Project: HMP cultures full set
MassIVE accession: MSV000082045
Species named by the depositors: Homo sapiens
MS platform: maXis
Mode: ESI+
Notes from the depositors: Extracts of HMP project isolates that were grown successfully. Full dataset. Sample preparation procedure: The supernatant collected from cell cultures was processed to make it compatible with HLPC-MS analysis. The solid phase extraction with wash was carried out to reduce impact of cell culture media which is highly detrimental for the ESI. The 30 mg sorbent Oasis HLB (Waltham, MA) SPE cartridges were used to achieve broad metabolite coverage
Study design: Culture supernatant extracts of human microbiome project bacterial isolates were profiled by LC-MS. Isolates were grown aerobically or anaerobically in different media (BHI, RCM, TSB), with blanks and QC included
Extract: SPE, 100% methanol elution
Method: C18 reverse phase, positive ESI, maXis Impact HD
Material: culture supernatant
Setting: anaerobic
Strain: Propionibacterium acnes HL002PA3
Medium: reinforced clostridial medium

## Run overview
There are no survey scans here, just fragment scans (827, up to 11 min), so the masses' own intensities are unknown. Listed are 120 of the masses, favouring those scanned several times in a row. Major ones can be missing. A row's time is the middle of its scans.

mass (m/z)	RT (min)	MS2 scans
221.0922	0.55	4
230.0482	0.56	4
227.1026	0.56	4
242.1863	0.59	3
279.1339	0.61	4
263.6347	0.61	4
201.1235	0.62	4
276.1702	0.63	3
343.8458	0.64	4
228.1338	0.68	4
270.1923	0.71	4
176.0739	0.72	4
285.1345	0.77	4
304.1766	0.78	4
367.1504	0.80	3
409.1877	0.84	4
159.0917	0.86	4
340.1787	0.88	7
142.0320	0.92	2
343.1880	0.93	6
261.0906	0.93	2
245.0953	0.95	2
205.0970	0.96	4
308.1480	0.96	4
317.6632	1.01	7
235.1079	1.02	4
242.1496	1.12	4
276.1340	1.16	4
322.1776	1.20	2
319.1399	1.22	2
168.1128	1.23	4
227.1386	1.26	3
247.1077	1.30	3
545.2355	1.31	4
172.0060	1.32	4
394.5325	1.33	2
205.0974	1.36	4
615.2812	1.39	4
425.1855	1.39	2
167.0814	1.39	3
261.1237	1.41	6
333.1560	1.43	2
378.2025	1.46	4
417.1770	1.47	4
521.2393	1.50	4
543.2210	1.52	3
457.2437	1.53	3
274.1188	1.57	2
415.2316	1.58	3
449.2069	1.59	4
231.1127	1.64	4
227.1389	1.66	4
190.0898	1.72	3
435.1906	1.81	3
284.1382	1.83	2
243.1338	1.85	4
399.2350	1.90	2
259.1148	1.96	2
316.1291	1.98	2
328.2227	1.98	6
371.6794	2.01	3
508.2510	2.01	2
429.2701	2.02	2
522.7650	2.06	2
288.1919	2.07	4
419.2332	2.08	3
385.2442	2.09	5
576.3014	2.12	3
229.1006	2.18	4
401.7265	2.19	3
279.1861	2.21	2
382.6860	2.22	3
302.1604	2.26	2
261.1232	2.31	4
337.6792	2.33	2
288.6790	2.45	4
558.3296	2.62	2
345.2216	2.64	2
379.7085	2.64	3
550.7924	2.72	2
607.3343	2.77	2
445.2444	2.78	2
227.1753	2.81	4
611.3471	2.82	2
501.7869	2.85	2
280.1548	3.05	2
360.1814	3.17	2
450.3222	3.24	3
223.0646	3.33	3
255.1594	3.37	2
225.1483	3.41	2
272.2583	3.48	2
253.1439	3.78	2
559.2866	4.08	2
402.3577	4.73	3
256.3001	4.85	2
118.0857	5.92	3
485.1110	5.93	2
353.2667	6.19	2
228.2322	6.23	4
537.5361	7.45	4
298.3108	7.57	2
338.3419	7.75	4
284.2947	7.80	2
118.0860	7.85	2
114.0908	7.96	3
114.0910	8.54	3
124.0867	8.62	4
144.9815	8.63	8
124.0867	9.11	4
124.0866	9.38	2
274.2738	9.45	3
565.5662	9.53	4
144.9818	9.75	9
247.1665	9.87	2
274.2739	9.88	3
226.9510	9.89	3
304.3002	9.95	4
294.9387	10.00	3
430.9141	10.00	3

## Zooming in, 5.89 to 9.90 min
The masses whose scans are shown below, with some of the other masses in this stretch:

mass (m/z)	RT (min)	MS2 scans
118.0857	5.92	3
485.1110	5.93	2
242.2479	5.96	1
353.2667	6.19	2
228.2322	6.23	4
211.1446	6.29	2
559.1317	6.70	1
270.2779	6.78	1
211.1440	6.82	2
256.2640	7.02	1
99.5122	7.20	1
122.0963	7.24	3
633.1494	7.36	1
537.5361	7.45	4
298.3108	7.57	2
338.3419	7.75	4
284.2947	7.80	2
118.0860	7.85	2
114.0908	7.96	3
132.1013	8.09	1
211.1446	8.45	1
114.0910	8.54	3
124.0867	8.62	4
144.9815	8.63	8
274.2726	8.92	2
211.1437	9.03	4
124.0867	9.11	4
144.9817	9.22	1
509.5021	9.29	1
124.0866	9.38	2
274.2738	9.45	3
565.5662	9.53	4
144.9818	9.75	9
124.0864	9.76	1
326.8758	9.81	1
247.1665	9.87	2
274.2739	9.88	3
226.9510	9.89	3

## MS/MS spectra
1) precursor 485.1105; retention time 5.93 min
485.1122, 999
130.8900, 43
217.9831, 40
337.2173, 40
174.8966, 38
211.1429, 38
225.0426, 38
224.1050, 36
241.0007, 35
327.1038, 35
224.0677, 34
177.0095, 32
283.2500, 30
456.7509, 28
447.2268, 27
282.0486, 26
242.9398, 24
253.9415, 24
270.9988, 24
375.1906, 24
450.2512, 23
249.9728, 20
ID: Ion formula probably C23H21F3N2NaO3S+. This ion alone may not settle the call. (p = 0.78)

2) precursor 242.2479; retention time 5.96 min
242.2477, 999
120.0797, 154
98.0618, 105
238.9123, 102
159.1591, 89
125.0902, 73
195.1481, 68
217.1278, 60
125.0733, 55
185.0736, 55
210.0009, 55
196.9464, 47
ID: Ion formula probably C15H32NO+. A better scan would help confirm this.

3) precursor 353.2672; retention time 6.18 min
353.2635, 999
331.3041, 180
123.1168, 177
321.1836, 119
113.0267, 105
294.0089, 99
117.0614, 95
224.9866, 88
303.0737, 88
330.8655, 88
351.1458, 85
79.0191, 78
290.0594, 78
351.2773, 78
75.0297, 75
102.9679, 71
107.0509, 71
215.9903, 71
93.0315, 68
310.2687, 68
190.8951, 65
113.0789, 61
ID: The ion is C19H38NaO4+. This ion alone may not settle the call.

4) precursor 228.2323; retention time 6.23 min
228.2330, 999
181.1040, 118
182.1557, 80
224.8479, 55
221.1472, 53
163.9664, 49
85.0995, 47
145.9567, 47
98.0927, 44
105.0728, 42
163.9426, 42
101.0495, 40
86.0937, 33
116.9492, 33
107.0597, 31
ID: Ion formula probably C14H30NO+. A better scan would help confirm this.

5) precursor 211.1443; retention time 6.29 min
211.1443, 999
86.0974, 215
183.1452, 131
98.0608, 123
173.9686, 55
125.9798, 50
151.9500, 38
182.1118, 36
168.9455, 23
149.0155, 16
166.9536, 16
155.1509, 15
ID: Likely formula C11H18N2O2 ([M+H]+, ion C11H19N2O2+). (p = 0.80).
Ranked candidates for C11H18N2O2 [M+H]+: Cyclo(proline-leucine), CC(C)CC1NC(=O)C2CCCN2C1=O 7%; CCCCC1NC(=O)C2CCCN2C1=O 3%; other 90%

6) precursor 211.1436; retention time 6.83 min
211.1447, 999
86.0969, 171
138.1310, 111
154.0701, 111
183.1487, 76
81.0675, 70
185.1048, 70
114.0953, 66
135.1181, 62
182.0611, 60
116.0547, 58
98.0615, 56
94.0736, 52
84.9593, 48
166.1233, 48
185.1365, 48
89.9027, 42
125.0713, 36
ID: Losses from the precursor: CO to 183.1487. Tentatively Cyclo(proline-leucine), CC(C)CC1NC(=O)C2CCCN2C1=O or a related isomer (C11H18N2O2, [M+H]+).

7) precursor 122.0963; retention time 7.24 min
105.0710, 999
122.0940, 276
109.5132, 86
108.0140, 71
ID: Ion formula probably C8H12N+. A better scan would help confirm this.

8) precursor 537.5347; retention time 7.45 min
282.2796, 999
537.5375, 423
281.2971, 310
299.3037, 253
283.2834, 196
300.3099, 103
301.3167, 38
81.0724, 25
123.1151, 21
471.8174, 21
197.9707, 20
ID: Tentatively N-[2-(hexadecanoylamino)ethyl]hexadecanamide, CCCCCCCCCCCCCCCC(=O)NCCNC(=O)CCCCCCCCCCCCCCC or a related isomer (C34H68N2O2, [M+H]+). A better scan would help confirm this. (p = 0.63)

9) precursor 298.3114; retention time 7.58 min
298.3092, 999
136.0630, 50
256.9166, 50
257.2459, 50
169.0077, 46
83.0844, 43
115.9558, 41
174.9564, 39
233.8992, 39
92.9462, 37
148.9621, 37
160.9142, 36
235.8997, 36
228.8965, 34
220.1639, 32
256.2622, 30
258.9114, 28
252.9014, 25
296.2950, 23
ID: Losses from the precursor: C3H6 to 256.2622. The ion is C19H40NO+. A better scan would help confirm this.

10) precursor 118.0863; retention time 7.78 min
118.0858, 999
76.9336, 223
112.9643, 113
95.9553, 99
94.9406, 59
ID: The ion is C5H12NO2+.

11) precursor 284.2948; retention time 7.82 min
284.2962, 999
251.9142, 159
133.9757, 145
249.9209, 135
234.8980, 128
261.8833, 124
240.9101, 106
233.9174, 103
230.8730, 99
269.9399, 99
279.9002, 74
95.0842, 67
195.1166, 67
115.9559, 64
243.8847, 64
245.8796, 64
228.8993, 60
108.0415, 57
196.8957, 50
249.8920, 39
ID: Ion formula probably C18H38NO+.

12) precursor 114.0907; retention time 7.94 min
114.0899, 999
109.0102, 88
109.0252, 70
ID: The ion is C6H12NO+. A better scan would help confirm this.

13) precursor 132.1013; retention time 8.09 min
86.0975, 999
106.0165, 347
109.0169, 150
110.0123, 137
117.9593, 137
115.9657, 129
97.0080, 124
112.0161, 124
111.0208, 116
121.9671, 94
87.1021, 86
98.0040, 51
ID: The ion is C6H14NO2+. Much of the strong signal is not assigned to this ion.

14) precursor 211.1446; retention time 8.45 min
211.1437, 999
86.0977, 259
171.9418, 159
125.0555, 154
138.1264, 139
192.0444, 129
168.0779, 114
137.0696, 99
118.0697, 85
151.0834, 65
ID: Likely formula C11H18N2O2 ([M+H]+, ion C11H19N2O2+).

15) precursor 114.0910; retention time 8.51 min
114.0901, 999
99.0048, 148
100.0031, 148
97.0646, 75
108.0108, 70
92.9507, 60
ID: Losses from the precursor: NH3 to 97.0646. The ion is C6H12NO+.

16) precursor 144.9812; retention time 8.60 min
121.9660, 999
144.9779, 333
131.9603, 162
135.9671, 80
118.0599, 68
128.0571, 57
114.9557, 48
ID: Ion formula probably C2H7ClO3P+. A better scan would help confirm this. Much of the strong signal is not assigned to this ion.

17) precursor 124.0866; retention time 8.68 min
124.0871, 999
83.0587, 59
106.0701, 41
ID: The ion is C6H10N3+. A better scan would help confirm this.

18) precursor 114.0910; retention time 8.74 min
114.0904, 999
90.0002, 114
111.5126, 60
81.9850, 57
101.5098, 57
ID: The ion is C6H12NO+. A better scan would help confirm this.

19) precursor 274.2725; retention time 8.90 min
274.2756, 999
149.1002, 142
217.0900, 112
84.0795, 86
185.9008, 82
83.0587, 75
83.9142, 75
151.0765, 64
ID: Ion formula probably C16H36NO2+. A better scan would help confirm this.

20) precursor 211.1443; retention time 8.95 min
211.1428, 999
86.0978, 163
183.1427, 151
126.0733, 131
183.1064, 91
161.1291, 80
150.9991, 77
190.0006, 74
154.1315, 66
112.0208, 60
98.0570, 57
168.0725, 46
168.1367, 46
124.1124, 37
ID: Likely formula C11H18N2O2 ([M+H]+, ion C11H19N2O2+).

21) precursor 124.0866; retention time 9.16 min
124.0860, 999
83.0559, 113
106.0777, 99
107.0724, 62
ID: Likely formula C6H9N3 ([M+H]+, ion C6H10N3+).

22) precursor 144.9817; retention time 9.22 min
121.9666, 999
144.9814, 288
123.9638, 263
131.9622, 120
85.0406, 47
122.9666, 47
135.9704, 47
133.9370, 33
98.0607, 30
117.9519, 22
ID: Reads as inorganic or metal-containing ion. (p = 0.80)

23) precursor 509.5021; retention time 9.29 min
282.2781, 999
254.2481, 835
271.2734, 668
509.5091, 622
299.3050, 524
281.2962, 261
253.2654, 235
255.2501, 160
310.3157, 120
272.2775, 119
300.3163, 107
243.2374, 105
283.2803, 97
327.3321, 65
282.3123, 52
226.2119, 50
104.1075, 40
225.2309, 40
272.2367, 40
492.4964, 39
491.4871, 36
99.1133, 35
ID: Ranked ion formulas (unconfirmed): C32H65N2O2+, score 0.35.

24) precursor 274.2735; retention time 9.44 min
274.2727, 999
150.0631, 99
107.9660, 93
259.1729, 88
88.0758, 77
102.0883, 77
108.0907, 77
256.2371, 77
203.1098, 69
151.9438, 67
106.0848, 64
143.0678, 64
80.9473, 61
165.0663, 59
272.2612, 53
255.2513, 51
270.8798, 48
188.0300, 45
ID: Ion formula probably C16H36NO2+.

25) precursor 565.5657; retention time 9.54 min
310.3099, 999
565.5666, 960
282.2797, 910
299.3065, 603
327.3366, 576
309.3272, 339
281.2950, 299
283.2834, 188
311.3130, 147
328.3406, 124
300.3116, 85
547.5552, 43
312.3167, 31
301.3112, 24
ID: Likely N-[2-(hexadecanoylamino)ethyl]octadecanamide, CCCCCCCCCCCCCCCCCC(=O)NCCNC(=O)CCCCCCCCCCCCCCC or a close isomer (C36H72N2O2, [M+H]+). (p = 0.73)

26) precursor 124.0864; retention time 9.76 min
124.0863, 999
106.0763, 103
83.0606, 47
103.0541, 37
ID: Ion formula probably C6H10N3+.

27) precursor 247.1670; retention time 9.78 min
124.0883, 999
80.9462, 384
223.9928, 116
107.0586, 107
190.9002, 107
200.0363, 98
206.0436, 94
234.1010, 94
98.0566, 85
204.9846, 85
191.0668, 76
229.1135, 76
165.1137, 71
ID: Ion formula probably C12H19N6+. A better scan would help confirm this.

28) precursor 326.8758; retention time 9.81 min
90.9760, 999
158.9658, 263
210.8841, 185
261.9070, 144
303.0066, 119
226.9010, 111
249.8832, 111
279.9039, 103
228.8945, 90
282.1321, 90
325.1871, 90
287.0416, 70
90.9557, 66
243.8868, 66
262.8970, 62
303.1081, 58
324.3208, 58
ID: Reads as salt cluster ion (C2H4O4Cl2F3Na3K+). A better scan would help confirm this. (p = 0.95)

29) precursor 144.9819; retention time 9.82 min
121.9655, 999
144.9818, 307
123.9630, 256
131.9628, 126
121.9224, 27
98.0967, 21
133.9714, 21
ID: Reads as inorganic or metal-containing ion. (p = 0.80)

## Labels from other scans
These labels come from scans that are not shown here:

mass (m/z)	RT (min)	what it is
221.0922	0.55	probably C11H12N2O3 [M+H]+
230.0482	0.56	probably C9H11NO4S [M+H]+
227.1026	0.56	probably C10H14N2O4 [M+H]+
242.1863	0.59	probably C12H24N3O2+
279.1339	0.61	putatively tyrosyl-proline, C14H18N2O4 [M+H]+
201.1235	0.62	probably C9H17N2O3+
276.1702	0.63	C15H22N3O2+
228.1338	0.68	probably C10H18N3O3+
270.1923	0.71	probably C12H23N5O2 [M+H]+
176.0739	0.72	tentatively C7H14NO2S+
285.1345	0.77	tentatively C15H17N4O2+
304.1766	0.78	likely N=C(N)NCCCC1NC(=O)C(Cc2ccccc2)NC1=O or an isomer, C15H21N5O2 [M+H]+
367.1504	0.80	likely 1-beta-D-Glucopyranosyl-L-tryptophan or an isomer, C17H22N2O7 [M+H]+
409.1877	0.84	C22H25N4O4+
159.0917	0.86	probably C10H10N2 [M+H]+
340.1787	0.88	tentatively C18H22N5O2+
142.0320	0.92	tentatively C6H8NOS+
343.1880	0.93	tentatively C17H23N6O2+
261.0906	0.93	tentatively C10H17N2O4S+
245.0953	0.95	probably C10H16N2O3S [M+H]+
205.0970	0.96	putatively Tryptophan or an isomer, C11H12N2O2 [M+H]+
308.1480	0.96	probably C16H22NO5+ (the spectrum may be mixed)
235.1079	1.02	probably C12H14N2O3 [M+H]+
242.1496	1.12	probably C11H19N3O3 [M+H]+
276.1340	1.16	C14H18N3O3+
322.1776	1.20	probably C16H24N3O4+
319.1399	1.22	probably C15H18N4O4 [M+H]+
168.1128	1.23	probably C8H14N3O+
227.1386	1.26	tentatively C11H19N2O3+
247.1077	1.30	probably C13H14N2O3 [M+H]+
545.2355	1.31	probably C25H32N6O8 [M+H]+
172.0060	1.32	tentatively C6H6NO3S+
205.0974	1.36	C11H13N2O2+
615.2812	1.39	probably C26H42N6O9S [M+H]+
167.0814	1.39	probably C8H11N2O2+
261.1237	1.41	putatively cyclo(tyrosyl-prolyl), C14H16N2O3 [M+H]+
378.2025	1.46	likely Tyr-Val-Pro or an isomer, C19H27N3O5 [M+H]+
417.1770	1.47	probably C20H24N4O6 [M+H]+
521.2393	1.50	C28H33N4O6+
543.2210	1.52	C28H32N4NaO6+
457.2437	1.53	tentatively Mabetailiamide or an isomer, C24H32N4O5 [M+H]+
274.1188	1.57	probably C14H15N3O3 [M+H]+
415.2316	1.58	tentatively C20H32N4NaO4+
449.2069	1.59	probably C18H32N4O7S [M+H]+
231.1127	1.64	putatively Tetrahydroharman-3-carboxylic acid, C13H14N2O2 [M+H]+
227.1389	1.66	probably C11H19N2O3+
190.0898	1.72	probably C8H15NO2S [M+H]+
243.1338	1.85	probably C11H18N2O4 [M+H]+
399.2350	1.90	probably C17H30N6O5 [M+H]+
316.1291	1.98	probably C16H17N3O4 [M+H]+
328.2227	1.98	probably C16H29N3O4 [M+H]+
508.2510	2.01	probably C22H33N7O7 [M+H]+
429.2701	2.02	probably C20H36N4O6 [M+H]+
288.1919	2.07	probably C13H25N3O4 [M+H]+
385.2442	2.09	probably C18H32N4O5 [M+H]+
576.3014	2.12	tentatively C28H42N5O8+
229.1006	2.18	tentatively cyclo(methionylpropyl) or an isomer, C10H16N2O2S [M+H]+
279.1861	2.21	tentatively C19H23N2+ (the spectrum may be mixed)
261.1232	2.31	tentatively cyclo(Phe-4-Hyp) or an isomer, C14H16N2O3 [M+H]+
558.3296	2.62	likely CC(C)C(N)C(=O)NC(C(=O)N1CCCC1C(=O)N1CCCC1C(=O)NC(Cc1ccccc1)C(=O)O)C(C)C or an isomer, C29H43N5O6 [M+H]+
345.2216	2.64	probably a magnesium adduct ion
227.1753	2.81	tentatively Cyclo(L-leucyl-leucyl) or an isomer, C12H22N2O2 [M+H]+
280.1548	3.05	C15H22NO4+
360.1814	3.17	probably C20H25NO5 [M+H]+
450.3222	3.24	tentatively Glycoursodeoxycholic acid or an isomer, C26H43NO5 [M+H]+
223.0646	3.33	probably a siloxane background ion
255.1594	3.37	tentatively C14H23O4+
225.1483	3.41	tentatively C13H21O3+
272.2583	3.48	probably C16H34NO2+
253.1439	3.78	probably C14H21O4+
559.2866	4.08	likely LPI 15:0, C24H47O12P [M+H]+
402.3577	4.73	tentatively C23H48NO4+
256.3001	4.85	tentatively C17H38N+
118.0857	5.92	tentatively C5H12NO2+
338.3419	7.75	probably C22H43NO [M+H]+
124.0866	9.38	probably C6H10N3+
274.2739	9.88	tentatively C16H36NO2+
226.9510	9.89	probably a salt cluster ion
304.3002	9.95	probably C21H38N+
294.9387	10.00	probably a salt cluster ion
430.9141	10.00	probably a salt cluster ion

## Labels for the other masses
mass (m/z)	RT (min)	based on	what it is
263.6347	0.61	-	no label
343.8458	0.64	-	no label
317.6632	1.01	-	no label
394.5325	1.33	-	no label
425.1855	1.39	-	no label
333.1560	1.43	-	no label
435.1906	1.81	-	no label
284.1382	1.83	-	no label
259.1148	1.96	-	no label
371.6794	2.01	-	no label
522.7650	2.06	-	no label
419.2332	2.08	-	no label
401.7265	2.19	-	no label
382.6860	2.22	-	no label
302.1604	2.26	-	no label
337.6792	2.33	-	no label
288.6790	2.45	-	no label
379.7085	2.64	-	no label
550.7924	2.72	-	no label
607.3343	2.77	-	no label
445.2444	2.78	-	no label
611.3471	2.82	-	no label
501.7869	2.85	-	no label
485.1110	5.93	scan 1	tentatively C23H21F3N2NaO3S+
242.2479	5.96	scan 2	tentatively C15H32NO+
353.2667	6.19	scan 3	probably C19H38NaO4+
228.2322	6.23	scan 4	tentatively C14H30NO+
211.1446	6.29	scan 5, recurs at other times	probably C11H18N2O2 [M+H]+ (perhaps background, or a peak's tail)
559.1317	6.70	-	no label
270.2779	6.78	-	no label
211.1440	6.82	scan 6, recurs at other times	tentatively Cyclo(proline-leucine) or an isomer, C11H18N2O2 [M+H]+ (perhaps background, or a peak's tail)
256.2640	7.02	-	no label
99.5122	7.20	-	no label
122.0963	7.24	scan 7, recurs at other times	tentatively C8H12N+ (perhaps background, or a peak's tail)
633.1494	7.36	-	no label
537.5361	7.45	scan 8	tentatively N-[2-(hexadecanoylamino)ethyl]hexadecanamide or an isomer, C34H68N2O2 [M+H]+, usually a lab contaminant
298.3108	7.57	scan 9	probably C19H40NO+
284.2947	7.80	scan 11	tentatively C18H38NO+
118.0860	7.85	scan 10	probably C5H12NO2+
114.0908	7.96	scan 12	probably C6H12NO+
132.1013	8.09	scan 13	probably C6H14NO2+ (the spectrum may be mixed)
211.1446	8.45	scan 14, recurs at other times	probably C11H18N2O2 [M+H]+ (perhaps background, or a peak's tail)
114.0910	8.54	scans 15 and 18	probably C6H12NO+
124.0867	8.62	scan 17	probably C6H10N3+
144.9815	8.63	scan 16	tentatively C2H7ClO3P+ (the spectrum may be mixed)
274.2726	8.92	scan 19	tentatively C16H36NO2+
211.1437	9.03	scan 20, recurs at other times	probably C11H18N2O2 [M+H]+ (perhaps background, or a peak's tail)
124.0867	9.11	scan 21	probably C6H9N3 [M+H]+
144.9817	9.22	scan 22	probably an inorganic or metal-containing ion
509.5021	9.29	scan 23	no label
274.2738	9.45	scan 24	tentatively C16H36NO2+
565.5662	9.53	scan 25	likely N-[2-(hexadecanoylamino)ethyl]octadecanamide or an isomer, C36H72N2O2 [M+H]+, usually a lab contaminant
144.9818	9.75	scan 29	probably an inorganic or metal-containing ion
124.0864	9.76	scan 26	tentatively C6H10N3+
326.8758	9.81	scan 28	probably a salt cluster ion
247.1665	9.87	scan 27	tentatively C12H19N6+